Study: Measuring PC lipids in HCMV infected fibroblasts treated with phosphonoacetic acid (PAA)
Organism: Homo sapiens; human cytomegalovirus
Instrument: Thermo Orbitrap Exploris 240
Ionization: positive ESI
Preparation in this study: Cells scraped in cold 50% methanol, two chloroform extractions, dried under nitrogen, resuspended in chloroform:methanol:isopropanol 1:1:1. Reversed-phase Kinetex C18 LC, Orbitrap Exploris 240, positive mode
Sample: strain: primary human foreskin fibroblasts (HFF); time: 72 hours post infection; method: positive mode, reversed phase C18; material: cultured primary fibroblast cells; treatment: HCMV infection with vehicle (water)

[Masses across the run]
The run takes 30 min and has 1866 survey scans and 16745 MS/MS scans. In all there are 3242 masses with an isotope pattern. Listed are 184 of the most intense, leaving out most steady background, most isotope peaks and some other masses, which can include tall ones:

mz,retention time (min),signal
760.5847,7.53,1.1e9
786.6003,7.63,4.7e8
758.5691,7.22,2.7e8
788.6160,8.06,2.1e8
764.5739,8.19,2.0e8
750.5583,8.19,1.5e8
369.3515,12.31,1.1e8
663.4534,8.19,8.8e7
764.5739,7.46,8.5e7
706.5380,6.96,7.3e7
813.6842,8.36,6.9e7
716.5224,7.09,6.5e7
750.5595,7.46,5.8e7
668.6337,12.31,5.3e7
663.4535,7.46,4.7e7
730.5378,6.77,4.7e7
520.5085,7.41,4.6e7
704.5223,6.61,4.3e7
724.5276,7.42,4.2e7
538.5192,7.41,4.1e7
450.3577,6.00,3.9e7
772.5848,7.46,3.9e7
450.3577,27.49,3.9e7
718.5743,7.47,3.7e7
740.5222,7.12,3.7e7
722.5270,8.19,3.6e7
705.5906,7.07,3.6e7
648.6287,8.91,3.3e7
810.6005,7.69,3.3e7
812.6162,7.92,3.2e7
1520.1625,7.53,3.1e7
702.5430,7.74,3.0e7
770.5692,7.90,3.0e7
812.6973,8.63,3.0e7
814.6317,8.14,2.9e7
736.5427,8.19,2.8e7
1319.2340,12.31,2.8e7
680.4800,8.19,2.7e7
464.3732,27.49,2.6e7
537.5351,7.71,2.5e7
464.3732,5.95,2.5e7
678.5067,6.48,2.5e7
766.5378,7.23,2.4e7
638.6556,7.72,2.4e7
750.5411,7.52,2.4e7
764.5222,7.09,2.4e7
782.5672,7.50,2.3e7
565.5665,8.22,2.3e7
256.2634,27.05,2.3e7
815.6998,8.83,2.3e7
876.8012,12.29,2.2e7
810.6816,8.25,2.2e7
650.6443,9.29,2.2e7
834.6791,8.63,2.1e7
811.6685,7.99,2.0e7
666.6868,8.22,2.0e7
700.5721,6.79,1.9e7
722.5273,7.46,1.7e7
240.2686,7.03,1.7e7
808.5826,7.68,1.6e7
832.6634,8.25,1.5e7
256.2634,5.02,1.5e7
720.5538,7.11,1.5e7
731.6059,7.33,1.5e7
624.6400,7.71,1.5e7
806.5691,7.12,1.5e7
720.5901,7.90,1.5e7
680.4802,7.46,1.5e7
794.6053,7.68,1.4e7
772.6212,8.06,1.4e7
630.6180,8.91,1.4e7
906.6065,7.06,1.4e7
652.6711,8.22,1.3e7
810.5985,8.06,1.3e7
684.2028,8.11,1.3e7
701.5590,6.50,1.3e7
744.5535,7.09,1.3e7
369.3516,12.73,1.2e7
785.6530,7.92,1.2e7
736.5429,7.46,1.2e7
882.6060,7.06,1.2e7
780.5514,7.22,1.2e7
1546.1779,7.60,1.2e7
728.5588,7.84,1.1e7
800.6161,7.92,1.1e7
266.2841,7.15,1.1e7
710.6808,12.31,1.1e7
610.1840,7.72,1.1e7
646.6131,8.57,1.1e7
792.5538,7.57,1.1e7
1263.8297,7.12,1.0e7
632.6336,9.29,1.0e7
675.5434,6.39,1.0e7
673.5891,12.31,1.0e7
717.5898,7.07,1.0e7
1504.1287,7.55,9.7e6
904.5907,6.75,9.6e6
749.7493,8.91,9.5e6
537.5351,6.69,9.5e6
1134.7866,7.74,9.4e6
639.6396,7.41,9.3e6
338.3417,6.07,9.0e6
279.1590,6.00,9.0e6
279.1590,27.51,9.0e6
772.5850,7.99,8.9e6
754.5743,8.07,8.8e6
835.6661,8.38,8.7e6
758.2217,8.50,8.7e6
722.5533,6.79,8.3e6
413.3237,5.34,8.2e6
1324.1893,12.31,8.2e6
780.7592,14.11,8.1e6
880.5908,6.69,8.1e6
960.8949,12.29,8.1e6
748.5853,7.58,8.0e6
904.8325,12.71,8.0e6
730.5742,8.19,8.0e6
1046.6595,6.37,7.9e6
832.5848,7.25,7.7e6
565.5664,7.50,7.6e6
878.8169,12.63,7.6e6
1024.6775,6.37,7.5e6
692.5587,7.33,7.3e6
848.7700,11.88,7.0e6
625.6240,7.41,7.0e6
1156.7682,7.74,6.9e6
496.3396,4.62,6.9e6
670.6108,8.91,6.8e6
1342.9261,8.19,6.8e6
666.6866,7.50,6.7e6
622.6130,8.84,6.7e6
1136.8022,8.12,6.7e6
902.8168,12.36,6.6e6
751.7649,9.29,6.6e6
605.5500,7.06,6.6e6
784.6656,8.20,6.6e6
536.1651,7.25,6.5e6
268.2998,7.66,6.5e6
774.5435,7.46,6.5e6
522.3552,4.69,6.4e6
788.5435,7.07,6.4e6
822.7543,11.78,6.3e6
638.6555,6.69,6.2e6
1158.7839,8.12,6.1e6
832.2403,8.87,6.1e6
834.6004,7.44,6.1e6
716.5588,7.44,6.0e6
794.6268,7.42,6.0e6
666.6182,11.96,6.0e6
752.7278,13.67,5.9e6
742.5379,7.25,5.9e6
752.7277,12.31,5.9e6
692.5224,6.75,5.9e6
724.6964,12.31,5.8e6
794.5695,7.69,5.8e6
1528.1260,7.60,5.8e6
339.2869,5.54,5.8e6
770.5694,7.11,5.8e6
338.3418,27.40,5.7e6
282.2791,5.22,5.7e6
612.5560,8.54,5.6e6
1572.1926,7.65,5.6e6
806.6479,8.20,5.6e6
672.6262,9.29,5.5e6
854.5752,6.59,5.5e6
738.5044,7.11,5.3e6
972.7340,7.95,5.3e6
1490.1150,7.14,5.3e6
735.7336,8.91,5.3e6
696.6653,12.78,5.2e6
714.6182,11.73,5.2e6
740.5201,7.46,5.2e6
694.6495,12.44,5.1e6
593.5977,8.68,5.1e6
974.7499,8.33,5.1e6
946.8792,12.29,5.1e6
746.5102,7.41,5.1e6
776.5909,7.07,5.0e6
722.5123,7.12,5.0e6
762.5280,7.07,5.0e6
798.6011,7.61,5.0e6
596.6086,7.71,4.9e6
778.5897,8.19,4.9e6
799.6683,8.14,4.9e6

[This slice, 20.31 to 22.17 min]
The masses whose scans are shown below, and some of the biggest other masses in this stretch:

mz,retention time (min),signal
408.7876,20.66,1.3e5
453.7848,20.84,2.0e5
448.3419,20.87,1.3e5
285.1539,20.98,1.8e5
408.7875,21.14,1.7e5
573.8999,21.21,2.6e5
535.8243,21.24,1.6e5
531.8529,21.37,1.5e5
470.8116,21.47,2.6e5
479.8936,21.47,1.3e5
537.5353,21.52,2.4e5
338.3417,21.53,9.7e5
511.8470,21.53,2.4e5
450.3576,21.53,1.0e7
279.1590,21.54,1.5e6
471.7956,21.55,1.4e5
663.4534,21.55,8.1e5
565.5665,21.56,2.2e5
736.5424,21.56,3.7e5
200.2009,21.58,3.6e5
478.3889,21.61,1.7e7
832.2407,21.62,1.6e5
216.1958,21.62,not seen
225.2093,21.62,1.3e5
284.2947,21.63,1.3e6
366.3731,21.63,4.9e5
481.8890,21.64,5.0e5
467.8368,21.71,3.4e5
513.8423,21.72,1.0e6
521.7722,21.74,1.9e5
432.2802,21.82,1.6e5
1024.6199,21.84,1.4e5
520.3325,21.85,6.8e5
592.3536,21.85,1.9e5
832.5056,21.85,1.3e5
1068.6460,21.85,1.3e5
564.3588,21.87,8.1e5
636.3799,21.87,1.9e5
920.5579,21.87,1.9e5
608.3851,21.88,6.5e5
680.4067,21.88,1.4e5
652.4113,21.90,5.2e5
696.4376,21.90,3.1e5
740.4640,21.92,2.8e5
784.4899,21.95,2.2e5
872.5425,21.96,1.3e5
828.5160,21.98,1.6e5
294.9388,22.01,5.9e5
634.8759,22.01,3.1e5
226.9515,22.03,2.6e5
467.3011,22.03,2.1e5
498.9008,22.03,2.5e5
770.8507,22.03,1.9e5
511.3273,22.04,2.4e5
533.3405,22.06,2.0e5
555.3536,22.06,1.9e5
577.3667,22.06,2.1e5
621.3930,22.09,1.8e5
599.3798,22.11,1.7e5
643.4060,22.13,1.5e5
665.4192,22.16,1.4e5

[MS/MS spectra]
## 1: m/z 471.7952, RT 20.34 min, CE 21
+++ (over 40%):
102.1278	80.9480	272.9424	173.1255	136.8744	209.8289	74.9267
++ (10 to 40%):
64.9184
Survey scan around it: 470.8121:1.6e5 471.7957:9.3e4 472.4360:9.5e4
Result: Likely inorganic or metal-containing ion. Confidence 0.65. The spectrum may be mixed.

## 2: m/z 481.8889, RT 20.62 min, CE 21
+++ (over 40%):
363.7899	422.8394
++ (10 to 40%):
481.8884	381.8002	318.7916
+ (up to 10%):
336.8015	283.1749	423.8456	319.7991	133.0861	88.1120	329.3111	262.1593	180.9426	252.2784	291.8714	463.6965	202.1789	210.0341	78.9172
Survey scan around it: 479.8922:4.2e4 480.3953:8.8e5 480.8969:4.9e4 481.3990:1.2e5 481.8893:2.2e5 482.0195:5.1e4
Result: Likely inorganic or metal-containing ion. Confidence 0.80.

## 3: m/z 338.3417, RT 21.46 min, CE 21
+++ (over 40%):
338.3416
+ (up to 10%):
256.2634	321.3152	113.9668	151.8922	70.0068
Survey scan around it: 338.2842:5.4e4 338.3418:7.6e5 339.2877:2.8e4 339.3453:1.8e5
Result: Ion formula C22H44NO+; adduct and structure open. Confidence 0.93.
Chance of each structure for C22H43NO [M+H]+:
- N-cyclohexylhexadecanamide, CCCCCCCCCCCCCCCC(=O)NC1CCCCC1, p=0.24
- something else, p=0.76
Peaks:
- m/z 256.2634 C16H34NO+
- m/z 321.3152 C22H41O+
- m/z 338.3416 C22H44NO+ precursor

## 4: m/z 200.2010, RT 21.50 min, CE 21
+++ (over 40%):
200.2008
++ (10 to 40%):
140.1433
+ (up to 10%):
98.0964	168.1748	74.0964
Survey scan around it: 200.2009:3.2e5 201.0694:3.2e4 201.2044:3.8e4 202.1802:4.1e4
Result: Ion formula C12H26NO+; adduct and structure open. Confidence 1.00.
Peaks:
- m/z 140.1433 C9H18N+
- m/z 200.2008 C12H26NO+ precursor

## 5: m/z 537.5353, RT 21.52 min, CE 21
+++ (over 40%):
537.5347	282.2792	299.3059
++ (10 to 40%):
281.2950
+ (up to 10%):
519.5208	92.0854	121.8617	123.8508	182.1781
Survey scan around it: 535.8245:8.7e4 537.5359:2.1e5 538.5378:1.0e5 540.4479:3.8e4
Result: Likely N-[2-(hexadecanoylamino)ethyl]hexadecanamide, CCCCCCCCCCCCCCCC(=O)NCCNC(=O)CCCCCCCCCCCCCCC or a close isomer (C34H68N2O2, [M+H]+). Confidence 0.72.
Peaks:
- m/z 281.2950 C18H37N2+
- m/z 282.2792 C18H36NO+
- m/z 299.3059 C18H39N2O+
- m/z 537.5347 C34H69N2O2+ precursor

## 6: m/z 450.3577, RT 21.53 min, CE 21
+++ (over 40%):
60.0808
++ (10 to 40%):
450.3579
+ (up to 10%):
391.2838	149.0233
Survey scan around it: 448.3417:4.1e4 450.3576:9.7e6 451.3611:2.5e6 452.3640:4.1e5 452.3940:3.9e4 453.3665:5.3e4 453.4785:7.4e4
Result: Ion formula C27H48NO4+; adduct and structure open. Confidence 0.97.
Peaks:
- m/z 60.0808 C3H10N+
- m/z 149.0233 C8H5O3+
- m/z 391.2838 C24H39O4+
- m/z 450.3579 C27H48NO4+ precursor

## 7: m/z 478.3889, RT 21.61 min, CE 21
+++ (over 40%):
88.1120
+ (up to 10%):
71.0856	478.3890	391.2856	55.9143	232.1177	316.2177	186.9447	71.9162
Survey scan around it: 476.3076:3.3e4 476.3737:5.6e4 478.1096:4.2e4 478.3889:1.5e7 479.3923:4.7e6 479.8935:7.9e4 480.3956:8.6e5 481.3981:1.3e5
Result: Ion formula probably C29H52NO4+. Confidence 0.78.
Peaks:
- m/z 71.0856 C5H11+
- m/z 88.1120 C5H14N+
- m/z 478.3890 C29H52NO4+ precursor

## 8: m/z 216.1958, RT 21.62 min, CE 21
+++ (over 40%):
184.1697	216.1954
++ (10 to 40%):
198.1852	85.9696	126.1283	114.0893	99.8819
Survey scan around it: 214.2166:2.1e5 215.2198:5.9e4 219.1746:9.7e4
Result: Ion C12H26NO2+, likely [M+H]+ of C12H25NO2; structure open. Confidence 0.91.
Peaks:
- m/z 126.1283 C8H16N+
- m/z 184.1697 C11H22NO+
- m/z 198.1852 C12H24NO+
- m/z 216.1954 C12H26NO2+ precursor

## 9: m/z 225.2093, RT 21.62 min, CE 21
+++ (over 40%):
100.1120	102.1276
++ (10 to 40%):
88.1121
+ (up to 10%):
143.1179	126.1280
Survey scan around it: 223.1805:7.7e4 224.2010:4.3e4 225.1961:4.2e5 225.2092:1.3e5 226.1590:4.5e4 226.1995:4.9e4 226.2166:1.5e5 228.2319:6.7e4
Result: Unassigned. The spectrum may be mixed.

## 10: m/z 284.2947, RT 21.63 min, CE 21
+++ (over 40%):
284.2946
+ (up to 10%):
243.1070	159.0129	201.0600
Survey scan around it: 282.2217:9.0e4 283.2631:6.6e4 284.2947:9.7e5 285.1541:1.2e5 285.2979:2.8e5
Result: Ion formula probably C18H38NO+. A better scan would help confirm this.

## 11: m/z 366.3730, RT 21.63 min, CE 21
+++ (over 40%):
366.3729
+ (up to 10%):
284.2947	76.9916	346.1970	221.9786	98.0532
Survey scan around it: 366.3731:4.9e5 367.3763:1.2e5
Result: Ion formula C24H48NO+; adduct and structure open. Confidence 0.94.
Peaks:
- m/z 284.2947 C18H38NO+
- m/z 366.3729 C24H48NO+ precursor

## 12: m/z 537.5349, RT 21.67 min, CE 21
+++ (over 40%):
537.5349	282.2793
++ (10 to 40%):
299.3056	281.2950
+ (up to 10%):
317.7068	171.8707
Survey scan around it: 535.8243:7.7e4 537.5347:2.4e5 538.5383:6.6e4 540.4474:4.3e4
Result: [M+H]+ of C34H68N2O2; a weak lead is N-[2-(hexadecanoylamino)ethyl]hexadecanamide, CCCCCCCCCCCCCCCC(=O)NCCNC(=O)CCCCCCCCCCCCCCC or something close to it. Confidence 0.51. Class: Fatty Acyls.
Chance of each structure for C34H68N2O2 [M+H]+:
- N-[2-(hexadecanoylamino)ethyl]hexadecanamide, CCCCCCCCCCCCCCCC(=O)NCCNC(=O)CCCCCCCCCCCCCCC, p=0.40
- something else, p=0.60
Peaks:
- m/z 281.2950 C18H37N2+
- m/z 282.2793 C18H36NO+
- m/z 299.3056 C18H39N2O+
- m/z 537.5349 C34H69N2O2+ precursor

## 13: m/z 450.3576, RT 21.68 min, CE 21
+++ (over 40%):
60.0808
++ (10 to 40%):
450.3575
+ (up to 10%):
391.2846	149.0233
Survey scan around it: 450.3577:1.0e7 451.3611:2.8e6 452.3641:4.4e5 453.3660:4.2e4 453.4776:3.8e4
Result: Ion formula C27H48NO4+; adduct and structure open. Confidence 0.97.
Peaks:
- m/z 60.0808 C3H10N+
- m/z 149.0233 C8H5O3+
- m/z 391.2846 C24H39O4+
- m/z 450.3575 C27H48NO4+ precursor

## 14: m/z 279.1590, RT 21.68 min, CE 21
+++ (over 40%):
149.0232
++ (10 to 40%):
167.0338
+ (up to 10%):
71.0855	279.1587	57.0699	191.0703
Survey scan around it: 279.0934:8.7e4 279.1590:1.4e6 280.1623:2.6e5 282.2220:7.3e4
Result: Tentatively MEHP, CCCCC(CC)COC(=O)c1ccccc1C(=O)O (C16H22O4, [M+H]+). Confidence 0.67. Class: Benzene and substituted derivatives.
Chance of each structure for C16H22O4 [M+H]+:
- MEHP, CCCCC(CC)COC(=O)c1ccccc1C(=O)O, p=0.67
- Octyl hydrogen phthalate, CCCCCCCCOC(=O)c1ccccc1C(=O)O, p=0.04
- something else, p=0.29
Peaks:
- m/z 57.0699 C4H9+
- m/z 71.0855 C5H11+
- m/z 149.0232 C8H5O3+
- m/z 167.0338 C8H7O4+
- m/z 279.1587 C16H23O4+ precursor

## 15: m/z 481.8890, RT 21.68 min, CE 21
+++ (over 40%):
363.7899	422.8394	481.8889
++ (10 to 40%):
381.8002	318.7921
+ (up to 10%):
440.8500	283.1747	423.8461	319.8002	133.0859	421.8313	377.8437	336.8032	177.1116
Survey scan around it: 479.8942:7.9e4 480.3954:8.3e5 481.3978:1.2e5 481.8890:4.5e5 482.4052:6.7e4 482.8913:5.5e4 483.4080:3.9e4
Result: Likely inorganic or metal-containing ion. Confidence 0.80.

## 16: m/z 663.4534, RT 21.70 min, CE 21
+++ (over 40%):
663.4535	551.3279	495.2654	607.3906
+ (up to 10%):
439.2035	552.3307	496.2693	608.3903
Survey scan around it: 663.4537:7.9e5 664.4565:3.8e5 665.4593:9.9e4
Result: [M+H]+ of C42H63O4P, probably Tris(2,4-di-tert-butylphenyl)phosphate, CC(C)(C)c1ccc(OP(=O)(Oc2ccc(C(C)(C)C)cc2C(C)(C)C)Oc2ccc(C(C)(C)C)cc2C(C)(C)C)c(C(C)(C)C)c1. Confidence 0.81. Class: Organic phosphoric acids and derivatives.
Chance of each structure for C42H63O4P [M+H]+:
- Tris(2,4-di-tert-butylphenyl)phosphate, CC(C)(C)c1ccc(OP(=O)(Oc2ccc(C(C)(C)C)cc2C(C)(C)C)Oc2ccc(C(C)(C)C)cc2C(C)(C)C)c(C(C)(C)C)c1, p=0.81
- something else, p=0.19
Peaks:
- m/z 439.2035 C26H32O4P+
- m/z 495.2654 C30H40O4P+
- m/z 551.3279 C34H48O4P+
- m/z 607.3906 C38H56O4P+
- m/z 663.4535 C42H64O4P+ precursor

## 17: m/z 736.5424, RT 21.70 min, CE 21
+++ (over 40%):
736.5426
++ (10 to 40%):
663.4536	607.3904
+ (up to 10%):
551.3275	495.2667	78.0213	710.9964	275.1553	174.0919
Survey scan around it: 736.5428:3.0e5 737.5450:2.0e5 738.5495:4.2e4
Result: Ion formula probably C51H71NNaO+. A better scan would help confirm this. Confidence 0.85.
Peaks:
- m/z 174.0919 C11H12NO+
- m/z 495.2667 C35H36NaO+
- m/z 551.3275 C39H44NaO+
- m/z 607.3904 C43H52NaO+
- m/z 663.4536 C47H60NaO+
- m/z 736.5426 C51H71NNaO+ precursor

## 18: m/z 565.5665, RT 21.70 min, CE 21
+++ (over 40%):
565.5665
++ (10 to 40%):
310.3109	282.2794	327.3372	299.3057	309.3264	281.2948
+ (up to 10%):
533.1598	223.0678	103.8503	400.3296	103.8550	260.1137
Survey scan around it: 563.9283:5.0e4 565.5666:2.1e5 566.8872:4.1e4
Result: Likely N-[2-(hexadecanoylamino)ethyl]octadecanamide, CCCCCCCCCCCCCCCCCC(=O)NCCNC(=O)CCCCCCCCCCCCCCC or a close isomer (C36H72N2O2, [M+H]+). Confidence 0.72.
Peaks:
- m/z 281.2948 C18H37N2+
- m/z 282.2794 C18H36NO+
- m/z 299.3057 C18H39N2O+
- m/z 309.3264 C20H41N2+
- m/z 310.3109 C20H40NO+
- m/z 327.3372 C20H43N2O+
- m/z 565.5665 C36H73N2O2+ precursor

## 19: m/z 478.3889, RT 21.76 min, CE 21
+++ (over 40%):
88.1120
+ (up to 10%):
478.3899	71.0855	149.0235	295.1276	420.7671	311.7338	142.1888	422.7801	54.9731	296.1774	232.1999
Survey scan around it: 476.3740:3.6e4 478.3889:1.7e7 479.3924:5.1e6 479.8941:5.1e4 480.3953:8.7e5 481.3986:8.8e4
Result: Ion formula probably C29H52NO4+. Confidence 0.74.
Peaks:
- m/z 71.0855 C5H11+
- m/z 88.1120 C5H14N+
- m/z 478.3899 C29H52NO4+ precursor

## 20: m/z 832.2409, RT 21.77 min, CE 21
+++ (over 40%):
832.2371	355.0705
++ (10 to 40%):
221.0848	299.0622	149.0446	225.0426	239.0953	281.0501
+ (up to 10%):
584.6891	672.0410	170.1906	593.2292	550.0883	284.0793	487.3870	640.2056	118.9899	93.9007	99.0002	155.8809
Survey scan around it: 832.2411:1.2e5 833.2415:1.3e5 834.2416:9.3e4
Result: No annotation.

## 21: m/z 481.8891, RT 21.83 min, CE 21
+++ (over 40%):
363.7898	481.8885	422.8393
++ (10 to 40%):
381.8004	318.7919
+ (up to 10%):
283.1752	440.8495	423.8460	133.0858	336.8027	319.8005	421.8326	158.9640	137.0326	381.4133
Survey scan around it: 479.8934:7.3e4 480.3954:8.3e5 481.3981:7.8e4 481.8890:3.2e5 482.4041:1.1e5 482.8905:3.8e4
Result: Likely inorganic or metal-containing ion. Confidence 0.80.

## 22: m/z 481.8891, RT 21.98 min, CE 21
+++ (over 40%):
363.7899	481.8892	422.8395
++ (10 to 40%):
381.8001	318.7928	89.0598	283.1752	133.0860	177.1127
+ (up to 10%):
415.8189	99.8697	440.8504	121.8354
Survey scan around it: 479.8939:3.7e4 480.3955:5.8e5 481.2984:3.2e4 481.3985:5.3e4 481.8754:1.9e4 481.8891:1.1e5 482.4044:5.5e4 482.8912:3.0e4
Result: Likely inorganic or metal-containing ion. Confidence 0.80. The spectrum may be mixed.

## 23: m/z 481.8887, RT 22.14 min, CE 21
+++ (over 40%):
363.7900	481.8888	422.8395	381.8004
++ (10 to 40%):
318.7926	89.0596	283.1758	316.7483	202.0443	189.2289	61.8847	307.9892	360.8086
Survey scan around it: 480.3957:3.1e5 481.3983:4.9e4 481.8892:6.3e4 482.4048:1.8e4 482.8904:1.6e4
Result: Likely inorganic or metal-containing ion. Confidence 0.80. The spectrum may be mixed.

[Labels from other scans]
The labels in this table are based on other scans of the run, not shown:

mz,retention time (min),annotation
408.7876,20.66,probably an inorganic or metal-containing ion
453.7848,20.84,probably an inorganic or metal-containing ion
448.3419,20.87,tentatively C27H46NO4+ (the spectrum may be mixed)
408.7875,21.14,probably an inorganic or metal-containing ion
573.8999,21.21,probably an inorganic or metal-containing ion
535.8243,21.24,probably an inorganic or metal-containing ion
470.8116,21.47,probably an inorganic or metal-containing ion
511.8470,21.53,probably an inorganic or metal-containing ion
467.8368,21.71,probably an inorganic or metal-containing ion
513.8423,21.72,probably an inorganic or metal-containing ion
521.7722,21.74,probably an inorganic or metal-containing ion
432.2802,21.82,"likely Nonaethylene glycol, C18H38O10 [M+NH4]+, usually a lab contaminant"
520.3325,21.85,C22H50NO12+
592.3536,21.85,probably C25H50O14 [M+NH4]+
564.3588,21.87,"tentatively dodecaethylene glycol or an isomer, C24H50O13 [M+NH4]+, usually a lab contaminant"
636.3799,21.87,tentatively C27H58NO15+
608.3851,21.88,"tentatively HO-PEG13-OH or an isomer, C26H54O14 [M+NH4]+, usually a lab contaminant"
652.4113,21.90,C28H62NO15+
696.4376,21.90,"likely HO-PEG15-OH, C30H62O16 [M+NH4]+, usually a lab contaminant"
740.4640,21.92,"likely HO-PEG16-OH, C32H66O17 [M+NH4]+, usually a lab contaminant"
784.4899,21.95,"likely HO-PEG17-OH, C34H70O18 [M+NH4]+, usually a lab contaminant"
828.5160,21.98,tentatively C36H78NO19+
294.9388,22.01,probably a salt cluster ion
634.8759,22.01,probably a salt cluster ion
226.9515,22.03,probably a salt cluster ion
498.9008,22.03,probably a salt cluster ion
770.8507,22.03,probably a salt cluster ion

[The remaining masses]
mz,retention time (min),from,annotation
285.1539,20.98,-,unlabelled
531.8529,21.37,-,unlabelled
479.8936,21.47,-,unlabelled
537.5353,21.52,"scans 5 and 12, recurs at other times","likely N-[2-(hexadecanoylamino)ethyl]hexadecanamide or an isomer, C34H68N2O2 [M+H]+, usually a lab contaminant (perhaps background, or a peak's tail)"
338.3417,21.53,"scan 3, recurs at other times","C22H44NO+ (perhaps background, or a peak's tail)"
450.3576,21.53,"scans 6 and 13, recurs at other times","C27H48NO4+ (perhaps background, or a peak's tail)"
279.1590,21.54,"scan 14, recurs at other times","tentatively MEHP, C16H22O4 [M+H]+, usually a lab contaminant (perhaps background, or a peak's tail)"
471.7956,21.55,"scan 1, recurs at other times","probably an inorganic or metal-containing ion (perhaps background, or a peak's tail)"
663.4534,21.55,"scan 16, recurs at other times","likely Tris(2,4-di-tert-butylphenyl)phosphate, C42H63O4P [M+H]+, usually a lab contaminant (perhaps background, or a peak's tail)"
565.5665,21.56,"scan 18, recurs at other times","likely N-[2-(hexadecanoylamino)ethyl]octadecanamide or an isomer, C36H72N2O2 [M+H]+, usually a lab contaminant (perhaps background, or a peak's tail)"
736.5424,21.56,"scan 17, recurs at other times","tentatively C51H71NNaO+ (perhaps background, or a peak's tail)"
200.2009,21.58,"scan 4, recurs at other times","C12H26NO+ (perhaps background, or a peak's tail)"
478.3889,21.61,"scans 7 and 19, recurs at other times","tentatively C29H52NO4+ (perhaps background, or a peak's tail)"
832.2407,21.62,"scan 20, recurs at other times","unlabelled (perhaps background, or a peak's tail)"
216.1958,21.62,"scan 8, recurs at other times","probably C12H25NO2 [M+H]+ (not in the survey scan, so doubtful) (perhaps background, or a peak's tail)"
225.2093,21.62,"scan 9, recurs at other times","unlabelled (perhaps background, or a peak's tail)"
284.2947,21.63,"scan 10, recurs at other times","tentatively C18H38NO+ (perhaps background, or a peak's tail)"
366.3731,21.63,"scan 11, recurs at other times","C24H48NO+ (perhaps background, or a peak's tail)"
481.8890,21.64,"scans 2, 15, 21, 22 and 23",probably an inorganic or metal-containing ion
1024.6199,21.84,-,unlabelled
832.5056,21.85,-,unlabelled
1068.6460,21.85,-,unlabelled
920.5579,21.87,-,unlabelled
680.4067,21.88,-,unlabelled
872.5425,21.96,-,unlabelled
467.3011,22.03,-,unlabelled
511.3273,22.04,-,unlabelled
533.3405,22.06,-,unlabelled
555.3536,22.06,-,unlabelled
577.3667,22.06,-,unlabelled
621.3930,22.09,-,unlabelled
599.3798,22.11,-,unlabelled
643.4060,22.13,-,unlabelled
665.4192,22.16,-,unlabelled